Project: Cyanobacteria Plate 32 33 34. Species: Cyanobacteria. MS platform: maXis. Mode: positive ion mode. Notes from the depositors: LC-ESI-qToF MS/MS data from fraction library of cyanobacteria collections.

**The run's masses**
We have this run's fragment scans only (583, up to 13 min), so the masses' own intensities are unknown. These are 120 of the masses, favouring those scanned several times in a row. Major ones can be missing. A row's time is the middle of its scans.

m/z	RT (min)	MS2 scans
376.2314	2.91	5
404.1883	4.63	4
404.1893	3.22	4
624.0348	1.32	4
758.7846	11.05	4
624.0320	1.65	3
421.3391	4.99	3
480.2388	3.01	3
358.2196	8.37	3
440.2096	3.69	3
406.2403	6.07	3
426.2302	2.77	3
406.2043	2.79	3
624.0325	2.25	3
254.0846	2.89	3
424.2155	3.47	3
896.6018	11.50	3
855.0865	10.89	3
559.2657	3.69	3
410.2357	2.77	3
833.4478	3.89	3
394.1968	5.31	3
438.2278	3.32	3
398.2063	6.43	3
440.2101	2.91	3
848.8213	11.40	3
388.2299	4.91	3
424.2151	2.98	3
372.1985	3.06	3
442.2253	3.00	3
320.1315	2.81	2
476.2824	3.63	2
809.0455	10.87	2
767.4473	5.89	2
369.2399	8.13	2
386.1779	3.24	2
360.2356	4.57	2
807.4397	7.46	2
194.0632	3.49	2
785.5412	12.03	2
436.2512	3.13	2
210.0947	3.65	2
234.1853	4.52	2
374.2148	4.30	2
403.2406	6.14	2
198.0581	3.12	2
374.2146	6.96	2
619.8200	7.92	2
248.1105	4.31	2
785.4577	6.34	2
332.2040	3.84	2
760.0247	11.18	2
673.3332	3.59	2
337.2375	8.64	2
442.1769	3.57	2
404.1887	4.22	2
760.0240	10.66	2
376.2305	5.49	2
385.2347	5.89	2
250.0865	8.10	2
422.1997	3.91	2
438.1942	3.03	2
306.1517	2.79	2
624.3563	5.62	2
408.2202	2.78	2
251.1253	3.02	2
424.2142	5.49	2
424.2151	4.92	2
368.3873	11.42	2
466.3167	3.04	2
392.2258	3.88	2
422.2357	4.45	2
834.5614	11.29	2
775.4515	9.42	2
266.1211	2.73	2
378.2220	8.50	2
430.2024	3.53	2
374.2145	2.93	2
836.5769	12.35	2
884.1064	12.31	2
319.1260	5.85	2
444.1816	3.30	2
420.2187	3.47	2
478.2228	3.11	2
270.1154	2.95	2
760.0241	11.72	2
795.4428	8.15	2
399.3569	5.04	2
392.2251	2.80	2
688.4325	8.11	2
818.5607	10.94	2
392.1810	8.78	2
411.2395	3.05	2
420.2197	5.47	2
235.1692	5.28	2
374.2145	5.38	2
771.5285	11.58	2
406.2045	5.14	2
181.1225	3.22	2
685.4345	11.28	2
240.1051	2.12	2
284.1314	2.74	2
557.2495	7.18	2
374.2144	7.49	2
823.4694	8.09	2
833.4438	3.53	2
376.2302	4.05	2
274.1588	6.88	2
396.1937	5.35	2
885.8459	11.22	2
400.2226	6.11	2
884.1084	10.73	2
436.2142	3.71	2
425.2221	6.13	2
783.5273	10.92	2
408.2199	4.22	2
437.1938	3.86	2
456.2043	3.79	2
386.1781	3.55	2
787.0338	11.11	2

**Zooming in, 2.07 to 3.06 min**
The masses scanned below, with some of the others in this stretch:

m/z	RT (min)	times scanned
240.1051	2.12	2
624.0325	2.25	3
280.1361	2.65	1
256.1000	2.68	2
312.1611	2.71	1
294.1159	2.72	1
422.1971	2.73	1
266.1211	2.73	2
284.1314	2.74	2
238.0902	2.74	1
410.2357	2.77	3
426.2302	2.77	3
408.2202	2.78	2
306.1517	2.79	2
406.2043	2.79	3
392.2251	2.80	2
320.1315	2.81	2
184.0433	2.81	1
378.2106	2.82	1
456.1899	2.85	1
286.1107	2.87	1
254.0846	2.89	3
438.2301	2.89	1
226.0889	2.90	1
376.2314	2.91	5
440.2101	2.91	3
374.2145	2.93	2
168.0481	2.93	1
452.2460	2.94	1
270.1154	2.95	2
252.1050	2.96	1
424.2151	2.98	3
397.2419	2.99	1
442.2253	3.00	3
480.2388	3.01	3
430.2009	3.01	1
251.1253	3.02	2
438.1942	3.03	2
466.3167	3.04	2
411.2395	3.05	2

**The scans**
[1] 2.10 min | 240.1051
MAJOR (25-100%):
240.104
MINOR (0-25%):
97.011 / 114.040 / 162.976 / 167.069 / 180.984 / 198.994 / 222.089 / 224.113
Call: The ion is C12H18NO2S+. This scan alone may not settle the call.

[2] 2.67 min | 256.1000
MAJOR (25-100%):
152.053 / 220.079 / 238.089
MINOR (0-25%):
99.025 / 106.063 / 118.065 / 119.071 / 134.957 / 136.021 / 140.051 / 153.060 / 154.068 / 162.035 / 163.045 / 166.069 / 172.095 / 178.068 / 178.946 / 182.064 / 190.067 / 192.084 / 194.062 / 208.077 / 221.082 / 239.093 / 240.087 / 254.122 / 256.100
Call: The ion is C12H18NO3S+.
Fragment ions: 154.068: C8H12NS+; 178.068: C10H12NS+; 182.064: C9H12NOS+; 190.067: C11H12NS+; 220.079: C12H14NOS+; 238.089: C12H16NO2S+; 256.100: precursor

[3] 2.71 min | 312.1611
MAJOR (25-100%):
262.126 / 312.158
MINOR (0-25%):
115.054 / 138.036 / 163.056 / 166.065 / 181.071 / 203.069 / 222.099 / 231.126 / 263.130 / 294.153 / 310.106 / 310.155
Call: Candidate ion formulas, none certain: C16H26NO3S+ 0.11. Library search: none.

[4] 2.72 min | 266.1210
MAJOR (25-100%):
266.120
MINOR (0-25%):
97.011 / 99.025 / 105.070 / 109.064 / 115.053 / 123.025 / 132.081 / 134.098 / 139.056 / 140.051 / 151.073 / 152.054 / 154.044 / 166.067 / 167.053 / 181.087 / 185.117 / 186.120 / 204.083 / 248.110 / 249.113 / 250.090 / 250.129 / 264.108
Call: Ion C14H20NO2S+, likely [M+H]+ of C14H19NO2S; structure open.
Fragment ions: 97.011: C5H5S+; 105.070: C8H9+; 109.064: C7H9O+; 132.081: C9H10N+; 154.044: C8H10OS+•; 167.053: C9H11OS+; 204.083: C12H14NS+; 248.110: C14H18NOS+; 250.090: C13H16NO2S+; 266.120: precursor

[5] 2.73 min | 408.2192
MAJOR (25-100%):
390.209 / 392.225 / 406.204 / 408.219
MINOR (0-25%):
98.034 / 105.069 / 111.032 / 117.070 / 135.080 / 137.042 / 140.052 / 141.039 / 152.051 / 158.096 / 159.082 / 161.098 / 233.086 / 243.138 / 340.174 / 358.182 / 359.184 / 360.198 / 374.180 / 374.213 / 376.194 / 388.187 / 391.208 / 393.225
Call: Ion formula probably C22H34NO4S+. This ion alone may not settle the call.

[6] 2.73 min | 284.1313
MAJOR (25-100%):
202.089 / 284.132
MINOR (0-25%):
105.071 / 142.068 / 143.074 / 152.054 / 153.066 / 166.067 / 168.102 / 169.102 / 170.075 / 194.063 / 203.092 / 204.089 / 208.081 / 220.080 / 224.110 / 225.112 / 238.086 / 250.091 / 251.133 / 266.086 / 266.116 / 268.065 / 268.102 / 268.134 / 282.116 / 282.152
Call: Ion formula probably C14H22NO3S+. This ion alone may not settle the call.

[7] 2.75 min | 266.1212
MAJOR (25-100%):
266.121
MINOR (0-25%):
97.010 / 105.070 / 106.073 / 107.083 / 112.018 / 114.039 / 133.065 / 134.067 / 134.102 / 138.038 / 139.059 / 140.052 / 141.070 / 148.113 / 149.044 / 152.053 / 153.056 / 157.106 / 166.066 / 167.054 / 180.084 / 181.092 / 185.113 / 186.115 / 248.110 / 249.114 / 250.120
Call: Ion C14H20NO2S+, likely [M+H]+ of C14H19NO2S; structure open.
Fragment ions: 97.010: C5H5S+; 105.070: C8H9+; 133.065: C9H9O+; 138.038: C7H8NS+; 140.052: C7H10NS+; 141.070: C11H9+; 148.113: C10H14N+; 180.084: C10H14NS+; 181.092: C10H15NS+•; 248.110: C14H18NOS+; 266.121: precursor

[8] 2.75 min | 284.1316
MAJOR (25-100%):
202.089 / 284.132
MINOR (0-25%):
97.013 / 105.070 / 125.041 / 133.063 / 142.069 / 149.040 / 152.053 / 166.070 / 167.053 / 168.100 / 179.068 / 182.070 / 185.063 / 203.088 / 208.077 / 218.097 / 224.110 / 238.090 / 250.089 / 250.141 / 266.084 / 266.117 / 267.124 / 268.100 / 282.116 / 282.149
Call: Ion C14H22NO3S+, likely [M+H]+ of C14H21NO3S; structure open.
Fragment ions: 105.070: C8H9+; 125.041: C7H9S+; 142.069: C7H12NS+; 167.053: C9H11OS+; 185.063: C9H13O2S+; 202.089: C9H16NO2S+; 203.088: C13H15S+; 224.110: C12H18NOS+; 238.090: C12H16NO2S+; 250.089: C13H16NO2S+; 268.100: C13H18NO3S+; 284.132: precursor

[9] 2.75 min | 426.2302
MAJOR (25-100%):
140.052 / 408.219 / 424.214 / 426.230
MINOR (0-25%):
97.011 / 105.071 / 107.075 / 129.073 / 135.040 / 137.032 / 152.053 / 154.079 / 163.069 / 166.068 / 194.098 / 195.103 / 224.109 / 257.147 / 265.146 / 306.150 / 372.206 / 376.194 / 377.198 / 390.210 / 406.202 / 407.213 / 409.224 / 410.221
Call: Ion formula probably C22H36NO5S+. This scan alone may not settle the call.
Fragment ions: 97.011: C5H5S+; 105.071: C8H9+; 129.073: C7H13S+; 140.052: C7H10NS+; 224.109: C12H18NOS+; 265.146: C12H25O4S+; 376.194: C21H30NO3S+; 390.210: C22H32NO3S+; 407.213: C22H33NO4S+•; 408.219: C22H34NO4S+; 426.230: precursor

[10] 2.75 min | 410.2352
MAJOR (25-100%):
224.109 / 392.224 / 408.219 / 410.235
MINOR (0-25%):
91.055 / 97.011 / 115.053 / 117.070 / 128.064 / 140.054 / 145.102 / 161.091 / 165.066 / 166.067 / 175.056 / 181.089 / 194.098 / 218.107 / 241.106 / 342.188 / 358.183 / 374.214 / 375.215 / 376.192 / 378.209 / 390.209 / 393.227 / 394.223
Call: Ion formula probably C22H36NO4S+.
Fragment ions: 91.055: C7H7+; 97.011: C5H5S+; 117.070: C9H9+; 140.054: C7H10NS+; 145.102: C11H13+; 175.056: C11H11S+; 181.089: C7H17O3S+; 194.098: C11H16NS+; 224.109: C12H18NOS+; 342.188: C21H28NOS+; 358.183: C21H28NO2S+; 374.214: C22H32NO2S+; 376.192: C21H30NO3S+; 378.209: C21H32NO3S+; 392.224: C22H34NO3S+; 410.235: precursor

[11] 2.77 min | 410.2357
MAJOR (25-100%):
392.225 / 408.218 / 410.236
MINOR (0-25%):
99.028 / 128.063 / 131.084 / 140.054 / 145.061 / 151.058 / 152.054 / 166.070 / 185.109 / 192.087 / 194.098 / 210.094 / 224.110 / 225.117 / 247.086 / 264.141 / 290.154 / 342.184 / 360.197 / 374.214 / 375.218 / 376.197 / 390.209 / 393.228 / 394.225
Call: Ion formula probably C22H36NO4S+.
Fragment ions: 140.054: C7H10NS+; 210.094: C11H16NOS+; 224.110: C12H18NOS+; 264.141: C15H22NOS+; 360.197: C21H30NO2S+; 374.214: C22H32NO2S+; 392.225: C22H34NO3S+; 410.236: precursor

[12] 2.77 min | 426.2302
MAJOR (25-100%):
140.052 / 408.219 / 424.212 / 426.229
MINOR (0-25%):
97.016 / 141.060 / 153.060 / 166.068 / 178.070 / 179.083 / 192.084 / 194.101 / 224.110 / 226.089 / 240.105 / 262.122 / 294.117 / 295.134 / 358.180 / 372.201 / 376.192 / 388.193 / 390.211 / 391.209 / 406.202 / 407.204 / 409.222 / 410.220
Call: Ion formula probably C22H36NO5S+. This scan alone may not settle the call.
Fragment ions: 140.052: C7H10NS+; 178.070: C6H12NO5+; 192.084: C11H14NS+; 194.101: C7H16NO5+; 224.110: C12H18NOS+; 226.089: C11H16NO2S+; 240.105: C12H18NO2S+; 294.117: C15H20NO3S+; 372.201: C22H30NO2S+; 376.192: C21H30NO3S+; 390.211: C22H32NO3S+; 408.219: C22H34NO4S+; 426.229: precursor

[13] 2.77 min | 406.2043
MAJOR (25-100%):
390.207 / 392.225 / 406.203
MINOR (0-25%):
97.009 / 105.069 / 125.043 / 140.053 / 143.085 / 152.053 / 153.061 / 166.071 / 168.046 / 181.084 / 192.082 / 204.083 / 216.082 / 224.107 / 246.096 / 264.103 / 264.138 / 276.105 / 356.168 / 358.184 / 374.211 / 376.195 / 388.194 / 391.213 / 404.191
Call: Precursor loses H2O to 388.194, CH2O to 376.195. Fragments with one fitting formula: 143.085 C11H11+. Formula: undetermined. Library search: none.

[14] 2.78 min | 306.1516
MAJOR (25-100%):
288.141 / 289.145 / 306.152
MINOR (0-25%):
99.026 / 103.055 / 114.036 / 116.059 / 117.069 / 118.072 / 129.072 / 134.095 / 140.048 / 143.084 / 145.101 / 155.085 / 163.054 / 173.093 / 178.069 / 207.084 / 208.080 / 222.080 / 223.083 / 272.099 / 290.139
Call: Ion C17H24NO2S+, likely [M+H]+ of C17H23NO2S; structure open.
Fragment ions: 99.026: C5H7S+; 103.055: C8H7+; 117.069: C9H9+; 134.095: C9H12N+; 140.048: C10H6N+; 145.101: C11H13+; 155.085: C12H11+; 163.054: C13H7+; 178.069: C10H12NS+; 207.084: C12H15OS+; 208.080: C11H14NOS+; 288.141: C17H22NOS+; 306.152: precursor

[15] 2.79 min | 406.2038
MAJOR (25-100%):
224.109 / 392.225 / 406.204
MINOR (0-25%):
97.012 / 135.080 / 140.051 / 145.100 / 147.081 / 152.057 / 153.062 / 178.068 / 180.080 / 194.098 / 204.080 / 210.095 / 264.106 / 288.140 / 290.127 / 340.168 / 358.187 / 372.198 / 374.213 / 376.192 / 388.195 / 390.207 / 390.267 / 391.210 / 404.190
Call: Precursor loses CH2O to 376.192. Formula: undetermined. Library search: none.

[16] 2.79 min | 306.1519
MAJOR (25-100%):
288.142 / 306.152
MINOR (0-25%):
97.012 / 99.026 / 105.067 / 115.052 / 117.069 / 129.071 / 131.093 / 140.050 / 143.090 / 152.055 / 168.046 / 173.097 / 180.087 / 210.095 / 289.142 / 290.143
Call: Precursor loses H2O to 288.142. Fragments with one fitting formula: 140.050 C10H6N+. Candidate ion formulas, none certain: C17H24NO2S+ 0.34. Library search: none.

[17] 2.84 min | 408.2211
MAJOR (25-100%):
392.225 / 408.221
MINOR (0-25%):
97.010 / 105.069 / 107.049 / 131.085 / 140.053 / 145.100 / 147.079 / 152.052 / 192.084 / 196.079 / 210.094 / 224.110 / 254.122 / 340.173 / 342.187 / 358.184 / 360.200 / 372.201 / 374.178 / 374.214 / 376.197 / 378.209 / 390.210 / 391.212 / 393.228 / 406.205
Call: Ion formula probably C22H34NO4S+.

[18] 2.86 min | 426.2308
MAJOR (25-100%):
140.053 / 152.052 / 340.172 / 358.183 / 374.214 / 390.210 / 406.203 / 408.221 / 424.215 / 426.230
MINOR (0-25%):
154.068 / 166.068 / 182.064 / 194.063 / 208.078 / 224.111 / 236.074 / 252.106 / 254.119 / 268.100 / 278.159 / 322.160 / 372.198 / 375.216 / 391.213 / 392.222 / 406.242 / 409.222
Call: Ion formula probably C22H36NO5S+. This scan alone may not settle the call.
Fragment ions: 140.053: C7H10NS+; 154.068: C8H12NS+; 182.064: C9H12NOS+; 194.063: C10H12NOS+; 208.078: C11H14NOS+; 224.111: C12H18NOS+; 236.074: C12H14NO2S+; 252.106: C13H18NO2S+; 268.100: C13H18NO3S+; 278.159: C16H24NOS+; 322.160: C21H24NS+; 340.172: C21H26NOS+; 358.183: C21H28NO2S+; 372.198: C22H30NO2S+; 390.210: C22H32NO3S+; 408.221: C22H34NO4S+; 426.230: precursor

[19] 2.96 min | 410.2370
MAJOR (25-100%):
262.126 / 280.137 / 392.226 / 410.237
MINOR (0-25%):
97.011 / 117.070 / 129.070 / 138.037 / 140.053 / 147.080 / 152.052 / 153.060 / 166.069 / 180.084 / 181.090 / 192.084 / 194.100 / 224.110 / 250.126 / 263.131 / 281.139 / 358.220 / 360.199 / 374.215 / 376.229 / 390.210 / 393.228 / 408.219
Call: Ion formula probably C22H36NO4S+. This scan alone may not settle the call.
Fragment ions: 97.011: C5H5S+; 117.070: C9H9+; 129.070: C10H9+; 138.037: C7H8NS+; 140.053: C7H10NS+; 147.080: C10H11O+; 153.060: C8H11NS+•; 180.084: C10H14NS+; 181.090: C7H17O3S+; 192.084: C11H14NS+; 194.100: C11H16NS+; 224.110: C12H18NOS+; 250.126: C14H20NOS+; 262.126: C15H20NOS+; 280.137: C15H22NO2S+; 360.199: C21H30NO2S+; 374.215: C22H32NO2S+; 392.226: C22H34NO3S+; 410.237: precursor

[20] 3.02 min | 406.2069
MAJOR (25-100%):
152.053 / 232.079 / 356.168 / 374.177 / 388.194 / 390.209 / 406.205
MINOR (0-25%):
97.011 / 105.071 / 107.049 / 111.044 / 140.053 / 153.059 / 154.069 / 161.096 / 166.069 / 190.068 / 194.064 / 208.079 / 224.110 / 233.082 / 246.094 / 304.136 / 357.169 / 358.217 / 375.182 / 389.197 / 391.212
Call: Precursor loses H2O to 388.194. Fragments with one fitting formula: 105.071 C8H9+. Candidate ion formulas, none certain: C22H32NO4S+ 0.29. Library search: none.

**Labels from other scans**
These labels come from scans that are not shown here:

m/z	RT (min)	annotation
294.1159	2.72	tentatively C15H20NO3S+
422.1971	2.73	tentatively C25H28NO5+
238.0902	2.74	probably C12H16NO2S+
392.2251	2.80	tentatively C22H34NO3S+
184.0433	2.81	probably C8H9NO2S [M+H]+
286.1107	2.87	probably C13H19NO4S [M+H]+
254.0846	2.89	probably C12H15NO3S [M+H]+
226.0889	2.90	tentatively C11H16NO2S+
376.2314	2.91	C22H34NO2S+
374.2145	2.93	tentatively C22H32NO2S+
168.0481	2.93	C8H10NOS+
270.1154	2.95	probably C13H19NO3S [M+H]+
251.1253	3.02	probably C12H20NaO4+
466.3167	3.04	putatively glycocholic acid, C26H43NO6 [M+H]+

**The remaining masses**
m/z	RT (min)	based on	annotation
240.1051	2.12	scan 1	probably C12H18NO2S+
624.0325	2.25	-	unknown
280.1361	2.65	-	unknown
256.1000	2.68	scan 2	C12H18NO3S+
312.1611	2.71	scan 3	unknown
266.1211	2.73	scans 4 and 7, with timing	probably [M+H-H2O]+ of the molecule that gives 284.1314 (C14H21NO3S)
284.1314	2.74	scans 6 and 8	probably C14H21NO3S [M+H]+
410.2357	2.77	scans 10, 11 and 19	tentatively C22H36NO4S+
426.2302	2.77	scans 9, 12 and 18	tentatively C22H36NO5S+
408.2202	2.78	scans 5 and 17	tentatively C22H34NO4S+
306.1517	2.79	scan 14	probably C17H23NO2S [M+H]+
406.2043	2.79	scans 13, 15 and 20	unknown
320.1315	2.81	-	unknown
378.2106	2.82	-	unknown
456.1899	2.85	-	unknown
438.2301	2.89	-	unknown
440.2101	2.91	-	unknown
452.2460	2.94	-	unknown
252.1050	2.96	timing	probably [M+H-H2O]+ of the molecule that gives 270.1154 (C13H19NO3S)
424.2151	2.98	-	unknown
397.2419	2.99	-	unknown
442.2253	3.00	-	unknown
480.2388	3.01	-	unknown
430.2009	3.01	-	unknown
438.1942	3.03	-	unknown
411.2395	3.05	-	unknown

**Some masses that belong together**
- At 2.74 min, 2 masses probably come from one molecule, C14H21NO3S: 284.1314 [M+H]+ and 266.1211 [M+H-H2O]+.
- At 2.95 min, 2 masses probably come from one molecule, C13H19NO3S: 270.1154 [M+H]+ and 252.1050 [M+H-H2O]+.